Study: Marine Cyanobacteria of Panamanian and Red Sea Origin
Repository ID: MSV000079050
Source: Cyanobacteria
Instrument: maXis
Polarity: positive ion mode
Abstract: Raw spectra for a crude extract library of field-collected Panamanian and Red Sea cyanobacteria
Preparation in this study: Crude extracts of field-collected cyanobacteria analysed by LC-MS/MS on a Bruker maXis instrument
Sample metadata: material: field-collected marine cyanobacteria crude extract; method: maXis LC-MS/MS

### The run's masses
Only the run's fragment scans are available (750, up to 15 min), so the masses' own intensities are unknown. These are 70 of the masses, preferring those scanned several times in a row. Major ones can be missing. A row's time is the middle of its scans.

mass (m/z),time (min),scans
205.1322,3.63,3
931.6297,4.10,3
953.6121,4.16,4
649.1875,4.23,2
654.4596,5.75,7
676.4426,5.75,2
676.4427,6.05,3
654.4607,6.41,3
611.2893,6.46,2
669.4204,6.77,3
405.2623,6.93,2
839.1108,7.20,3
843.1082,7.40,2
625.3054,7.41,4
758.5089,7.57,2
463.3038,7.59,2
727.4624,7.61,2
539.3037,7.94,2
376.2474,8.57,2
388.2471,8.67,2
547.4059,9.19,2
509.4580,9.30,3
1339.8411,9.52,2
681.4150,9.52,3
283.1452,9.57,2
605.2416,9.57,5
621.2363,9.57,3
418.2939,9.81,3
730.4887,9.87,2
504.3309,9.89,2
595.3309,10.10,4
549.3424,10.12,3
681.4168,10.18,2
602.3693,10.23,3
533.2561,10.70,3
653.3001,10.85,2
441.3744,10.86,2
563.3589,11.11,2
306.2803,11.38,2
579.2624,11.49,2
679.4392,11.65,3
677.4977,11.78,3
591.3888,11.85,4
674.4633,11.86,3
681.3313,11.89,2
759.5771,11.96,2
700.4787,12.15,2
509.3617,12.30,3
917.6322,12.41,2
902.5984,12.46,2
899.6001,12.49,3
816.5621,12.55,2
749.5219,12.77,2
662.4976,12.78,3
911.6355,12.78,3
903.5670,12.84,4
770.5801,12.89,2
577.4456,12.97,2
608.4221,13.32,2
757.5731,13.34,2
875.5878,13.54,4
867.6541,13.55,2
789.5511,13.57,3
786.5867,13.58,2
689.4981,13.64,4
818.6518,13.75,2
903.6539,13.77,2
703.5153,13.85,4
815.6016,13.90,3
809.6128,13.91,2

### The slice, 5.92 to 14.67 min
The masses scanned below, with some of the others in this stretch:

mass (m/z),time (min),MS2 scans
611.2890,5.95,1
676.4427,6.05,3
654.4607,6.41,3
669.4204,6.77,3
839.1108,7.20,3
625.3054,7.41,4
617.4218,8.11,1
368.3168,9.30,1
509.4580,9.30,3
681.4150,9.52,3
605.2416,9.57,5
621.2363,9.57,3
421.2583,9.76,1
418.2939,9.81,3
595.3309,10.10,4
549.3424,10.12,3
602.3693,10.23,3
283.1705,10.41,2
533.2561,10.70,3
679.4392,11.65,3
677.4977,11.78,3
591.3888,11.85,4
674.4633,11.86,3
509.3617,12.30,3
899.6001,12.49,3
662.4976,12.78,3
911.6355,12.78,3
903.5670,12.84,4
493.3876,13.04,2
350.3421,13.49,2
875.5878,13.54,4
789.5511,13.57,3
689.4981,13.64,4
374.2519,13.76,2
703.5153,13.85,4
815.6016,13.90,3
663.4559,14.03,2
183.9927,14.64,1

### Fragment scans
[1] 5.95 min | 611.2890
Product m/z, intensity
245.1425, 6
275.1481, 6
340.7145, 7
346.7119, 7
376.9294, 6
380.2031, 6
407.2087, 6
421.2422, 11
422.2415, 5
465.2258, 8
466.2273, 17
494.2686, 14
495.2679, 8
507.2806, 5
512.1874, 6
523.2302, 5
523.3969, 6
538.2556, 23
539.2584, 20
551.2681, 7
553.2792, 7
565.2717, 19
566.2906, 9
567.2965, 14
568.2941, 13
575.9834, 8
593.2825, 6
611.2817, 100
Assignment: Likely formula C35H38N4O6 ([M+H]+, ion C35H39N4O6+). (p = 0.88). Likely class: Tetrapyrroles and derivatives.
Peaks:
  611.2817 precursor
  593.2825 C35H37N4O5+ loss of H2O
  567.2965 C34H39N4O4+ loss of CO2
  553.2792 C33H37N4O4+ loss of C2H2O2
  551.2681 C33H35N4O4+ loss of C2H4O2
  539.2584 C33H35N2O5+ loss of C2H4N2O
  538.2556 C34H36NO5+ loss of CH3N3O
  523.2302 C31H31N4O4+ loss of C4H8O2
  512.1874 C29H26N3O6+ loss of C6H13N
  495.2679 C32H35N2O3+ loss of C3H4N2O3
  422.2415 C25H32N3O3+ loss of C10H7NO3
  245.1425 C13H17N4O+

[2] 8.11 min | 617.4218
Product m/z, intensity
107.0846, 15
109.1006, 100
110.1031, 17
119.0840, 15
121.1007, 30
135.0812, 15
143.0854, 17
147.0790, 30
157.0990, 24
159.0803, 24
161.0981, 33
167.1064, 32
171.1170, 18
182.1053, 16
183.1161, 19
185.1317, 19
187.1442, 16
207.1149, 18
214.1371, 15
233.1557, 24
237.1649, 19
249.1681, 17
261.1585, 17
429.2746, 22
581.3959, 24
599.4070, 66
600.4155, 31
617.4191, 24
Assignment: Best ion formula, uncertain: C40H57O5+. (p = 0.57).
Peaks:
  617.4191 precursor
  599.4070 C40H55O4+ loss of H2O
  581.3959 C40H53O3+ loss of 2 H2O
  429.2746 C30H37O2+ loss of C10H20O3
  249.1681 C12H25O5+
  237.1649 C18H21+
  233.1557 C15H21O2+
  207.1149 C16H15+
  185.1317 C14H17+
  183.1161 C14H15+
  171.1170 C13H15+
  167.1064 C10H15O2+
  159.0803 C11H11O+
  147.0790 C10H11O+
  143.0854 C11H11+
  135.0812 C9H11O+
  121.1007 C9H13+
  119.0840 C9H11+
  109.1006 C8H13+
  107.0846 C8H11+
Ranked candidates for C40H56O5 [M+H]+:
  Fucoxanthinol, CC(C=C=C1C(C)(C)CC(O)CC1(C)O)=CC=CC(C)=CC=CC=C(C)C=CC=C(C)C(=O)CC12OC1(C)CC(O)CC2(C)C, p=20%
  CC(C=CC=C(C)C=CC1=C(C)C(O)C(O)CC1(C)C)=CC=CC=C(C)C=CC=C(C)C(O)=CC(=O)C1(C)CC(O)CC1(C)C, p=3%
  other, p=77%

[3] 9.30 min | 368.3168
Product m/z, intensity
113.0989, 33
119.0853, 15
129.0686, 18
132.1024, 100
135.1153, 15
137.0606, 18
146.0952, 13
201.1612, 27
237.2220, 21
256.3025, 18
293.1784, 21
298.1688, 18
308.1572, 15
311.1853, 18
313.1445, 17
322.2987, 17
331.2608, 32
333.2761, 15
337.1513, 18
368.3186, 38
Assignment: Best ion formula, uncertain: C22H42NO3+. Another ion of the same compound would help confirm this. (p = 0.69).
Peaks:
  368.3186 precursor
  333.2761 C22H37O2+ loss of H2O + NH3
  256.3025 C17H38N+ loss of C5H4O3
  237.2220 C16H29O+ loss of C6H13NO2
  146.0952 C10H12N+
  137.0606 C8H9O2+
  135.1153 C10H15+
  132.1024 C6H14NO2+
  129.0686 C10H9+
  119.0853 C9H11+

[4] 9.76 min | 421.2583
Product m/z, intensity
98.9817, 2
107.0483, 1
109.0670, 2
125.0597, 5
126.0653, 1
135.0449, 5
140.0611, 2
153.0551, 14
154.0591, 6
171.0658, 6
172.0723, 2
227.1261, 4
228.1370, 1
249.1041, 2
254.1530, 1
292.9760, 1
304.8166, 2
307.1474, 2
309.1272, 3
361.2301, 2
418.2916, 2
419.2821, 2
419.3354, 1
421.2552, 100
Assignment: Best ion formula, uncertain: C22H38NaO6+. (p = 0.66).
Peaks:
  421.2552 precursor
  171.0658 C8H11O4+
  153.0551 C8H9O3+
  135.0449 C8H7O2+
  125.0597 C7H9O2+

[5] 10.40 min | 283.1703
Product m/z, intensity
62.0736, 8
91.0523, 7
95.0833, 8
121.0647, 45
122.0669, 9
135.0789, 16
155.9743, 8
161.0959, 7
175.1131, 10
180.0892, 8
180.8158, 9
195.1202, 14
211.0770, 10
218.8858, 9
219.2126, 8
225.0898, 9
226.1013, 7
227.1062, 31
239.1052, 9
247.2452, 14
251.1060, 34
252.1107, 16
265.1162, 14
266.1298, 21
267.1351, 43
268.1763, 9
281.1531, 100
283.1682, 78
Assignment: Best ion formula, uncertain: C19H23O2+.

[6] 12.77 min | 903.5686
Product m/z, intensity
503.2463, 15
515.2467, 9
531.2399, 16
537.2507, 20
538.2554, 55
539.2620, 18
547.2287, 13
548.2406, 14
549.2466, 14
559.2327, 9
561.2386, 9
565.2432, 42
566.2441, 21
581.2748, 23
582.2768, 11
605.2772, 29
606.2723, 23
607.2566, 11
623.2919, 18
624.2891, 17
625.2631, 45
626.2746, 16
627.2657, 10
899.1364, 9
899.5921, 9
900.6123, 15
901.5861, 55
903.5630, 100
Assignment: [M+H]+ of C55H74N4O7; a weak lead is C=Cc1c(C)c2cc3nc(c4c5nc(cc6[nH]c(cc1[nH]2)c(C)c6CC)C(C)=C5C(=O)OC4(O)C(=O)OC)C(CCC(=O)OCC=C(C)CCCC(C)CCCC(C)CCCC(C)C)C3C or something close to it. This scan alone may not settle the call. (p = 0.57).
Peaks:
  903.5630 precursor
  625.2631 C35H37N4O7+
  624.2891 C38H42NO7+
  623.2919 C36H39N4O6+
  607.2566 C35H35N4O6+
  605.2772 C36H37N4O5+
  581.2748 C34H37N4O5+
  565.2432 C33H33N4O5+
  559.2327 C34H31N4O4+
  549.2466 C33H33N4O4+
  537.2507 C32H33N4O4+

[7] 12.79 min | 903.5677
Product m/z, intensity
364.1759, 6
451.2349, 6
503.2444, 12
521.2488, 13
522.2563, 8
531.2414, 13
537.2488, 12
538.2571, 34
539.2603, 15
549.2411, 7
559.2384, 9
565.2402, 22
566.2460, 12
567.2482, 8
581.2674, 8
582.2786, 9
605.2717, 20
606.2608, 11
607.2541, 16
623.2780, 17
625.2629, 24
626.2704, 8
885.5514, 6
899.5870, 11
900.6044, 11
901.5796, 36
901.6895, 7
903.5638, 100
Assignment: Best ion formula, uncertain: C55H75N4O7+. This scan alone may not settle the call. (p = 0.72).
Peaks:
  903.5638 precursor
  885.5514 C55H73N4O6+ loss of H2O
  625.2629 C35H37N4O7+
  623.2780 C37H39N2O7+
  607.2541 C35H35N4O6+
  606.2608 C36H36N3O6+
  581.2674 C35H37N2O6+
  567.2482 C34H35N2O6+
  537.2488 C32H33N4O4+
  522.2563 C29H36N3O6+
  364.1759 C19H26NO6+

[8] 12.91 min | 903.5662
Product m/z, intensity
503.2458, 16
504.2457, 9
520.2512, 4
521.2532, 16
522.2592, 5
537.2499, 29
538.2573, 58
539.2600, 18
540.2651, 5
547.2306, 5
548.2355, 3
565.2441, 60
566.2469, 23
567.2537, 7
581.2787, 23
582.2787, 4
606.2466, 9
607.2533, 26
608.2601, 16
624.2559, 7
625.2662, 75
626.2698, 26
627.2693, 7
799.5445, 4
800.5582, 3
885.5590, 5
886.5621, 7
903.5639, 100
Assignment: [M+H]+ of C55H74N4O7; a weak lead is C=Cc1c(C)c2cc3nc(c4c5nc(cc6[nH]c(cc1[nH]2)c(C)c6CC)C(C)=C5C(=O)OC4(O)C(=O)OC)C(CCC(=O)OCC=C(C)CCCC(C)CCCC(C)CCCC(C)C)C3C or something close to it. This scan alone may not settle the call. (p = 0.57).
Peaks:
  903.5639 precursor
  885.5590 C55H73N4O6+ loss of H2O
  625.2662 C35H37N4O7+
  608.2601 C37H38NO7+
  607.2533 C35H35N4O6+
  606.2466 C37H36NO7+
  581.2787 C34H37N4O5+
  565.2441 C33H33N4O5+
  548.2355 C30H34N3O7+
  547.2306 C33H31N4O4+
  537.2499 C32H33N4O4+
  520.2512 C34H34NO4+
  504.2457 C29H34N3O5+

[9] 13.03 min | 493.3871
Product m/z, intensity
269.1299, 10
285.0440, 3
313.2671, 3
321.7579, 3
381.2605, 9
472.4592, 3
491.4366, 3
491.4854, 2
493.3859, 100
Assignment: Best ion formula, uncertain: C28H54NaO5+. This scan alone may not settle the call.

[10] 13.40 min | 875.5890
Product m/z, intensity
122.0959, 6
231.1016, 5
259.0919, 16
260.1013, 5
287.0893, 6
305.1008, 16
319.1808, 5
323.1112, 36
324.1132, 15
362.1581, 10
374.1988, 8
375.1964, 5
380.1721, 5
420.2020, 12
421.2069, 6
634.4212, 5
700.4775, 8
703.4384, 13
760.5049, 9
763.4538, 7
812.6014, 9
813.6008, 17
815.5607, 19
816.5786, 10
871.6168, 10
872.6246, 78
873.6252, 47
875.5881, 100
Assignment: Best ion formula, uncertain: C48H84NaO12+. (p = 0.57).
Peaks:
  875.5881 precursor
  815.5607 C46H80NaO10+ loss of C2H4O2
  763.4538 C40H68NaO12+ loss of C8H16
  703.4384 C38H64NaO10+ loss of C10H20O2
  259.0919 C13H16NaO4+

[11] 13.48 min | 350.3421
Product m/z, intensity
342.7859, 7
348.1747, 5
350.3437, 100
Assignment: Best ion formula, uncertain: C23H44NO+. Another ion of the same compound would help confirm this.

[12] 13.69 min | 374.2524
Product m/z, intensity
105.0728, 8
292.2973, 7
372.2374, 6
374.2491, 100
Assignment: Best ion formula, uncertain: C23H36NOS+. This scan alone may not settle the call.

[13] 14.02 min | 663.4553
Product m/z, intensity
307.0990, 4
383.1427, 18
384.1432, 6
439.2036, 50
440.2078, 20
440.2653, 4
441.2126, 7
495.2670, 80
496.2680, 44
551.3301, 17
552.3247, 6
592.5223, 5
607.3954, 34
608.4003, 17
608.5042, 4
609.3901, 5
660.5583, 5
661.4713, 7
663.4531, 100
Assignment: [M+H]+ of C42H63O4P, probably Tris(2,4-di-tert-butylphenyl)phosphate, CC(C)(C)c1ccc(OP(=O)(Oc2ccc(C(C)(C)C)cc2C(C)(C)C)Oc2ccc(C(C)(C)C)cc2C(C)(C)C)c(C(C)(C)C)c1. (p = 0.74). Likely class: Organic phosphoric acids and derivatives.
Peaks:
  663.4531 precursor
  607.3954 C38H56O4P+ loss of C4H8
  551.3301 C34H48O4P+ loss of C8H16
  495.2670 C30H40O4P+ loss of C12H24
  439.2036 C26H32O4P+
  383.1427 C22H24O4P+
Ranked candidates for C42H63O4P [M+H]+:
  Tris(2,4-di-tert-butylphenyl)phosphate, CC(C)(C)c1ccc(OP(=O)(Oc2ccc(C(C)(C)C)cc2C(C)(C)C)Oc2ccc(C(C)(C)C)cc2C(C)(C)C)c(C(C)(C)C)c1, p=74%
  other, p=26%

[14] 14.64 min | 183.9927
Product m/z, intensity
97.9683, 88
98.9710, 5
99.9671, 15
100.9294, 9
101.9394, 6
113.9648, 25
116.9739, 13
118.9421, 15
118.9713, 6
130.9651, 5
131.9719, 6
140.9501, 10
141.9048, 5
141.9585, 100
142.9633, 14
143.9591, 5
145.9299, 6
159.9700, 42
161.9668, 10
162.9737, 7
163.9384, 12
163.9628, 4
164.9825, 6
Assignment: Reads as inorganic or metal-containing ion. (p = 0.80)

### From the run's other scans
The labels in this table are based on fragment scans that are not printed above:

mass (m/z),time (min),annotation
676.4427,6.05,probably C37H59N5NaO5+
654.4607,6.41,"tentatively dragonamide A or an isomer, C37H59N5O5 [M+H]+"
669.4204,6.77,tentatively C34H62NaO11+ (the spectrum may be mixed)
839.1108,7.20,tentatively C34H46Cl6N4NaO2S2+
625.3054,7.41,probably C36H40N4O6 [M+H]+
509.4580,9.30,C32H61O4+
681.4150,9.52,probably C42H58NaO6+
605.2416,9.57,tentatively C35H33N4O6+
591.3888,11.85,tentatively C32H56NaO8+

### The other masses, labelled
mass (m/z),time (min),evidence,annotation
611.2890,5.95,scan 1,probably C35H38N4O6 [M+H]+
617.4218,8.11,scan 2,tentatively C40H57O5+
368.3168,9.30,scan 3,tentatively C22H42NO3+
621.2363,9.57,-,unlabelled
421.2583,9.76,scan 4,tentatively C22H38NaO6+
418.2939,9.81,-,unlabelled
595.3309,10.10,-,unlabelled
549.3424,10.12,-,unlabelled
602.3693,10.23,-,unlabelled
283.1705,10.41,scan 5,tentatively C19H23O2+
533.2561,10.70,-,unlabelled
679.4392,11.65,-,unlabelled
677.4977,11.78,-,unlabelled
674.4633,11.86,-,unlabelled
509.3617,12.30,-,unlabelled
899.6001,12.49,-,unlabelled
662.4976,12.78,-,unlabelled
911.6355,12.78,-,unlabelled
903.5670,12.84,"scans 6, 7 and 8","tentatively C=Cc1c(C)c2cc3nc(c4c5nc(cc6[nH]c(cc1[nH]2)c(C)c6CC)C(C)=C5C(=O)OC4(O)C(=O)OC)C(CCC(=O)OCC=C(C)CCCC(C)CCCC(C)CCCC(C)C)C3C or an isomer, C55H74N4O7 [M+H]+"
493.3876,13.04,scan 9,tentatively C28H54NaO5+
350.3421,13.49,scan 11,tentatively C23H44NO+
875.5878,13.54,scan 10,tentatively C48H84NaO12+
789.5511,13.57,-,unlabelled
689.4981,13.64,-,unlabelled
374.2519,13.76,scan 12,tentatively C23H36NOS+
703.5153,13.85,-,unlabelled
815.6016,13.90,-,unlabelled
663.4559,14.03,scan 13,"likely Tris(2,4-di-tert-butylphenyl)phosphate, C42H63O4P [M+H]+, usually a lab contaminant"
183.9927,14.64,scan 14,probably an inorganic or metal-containing ion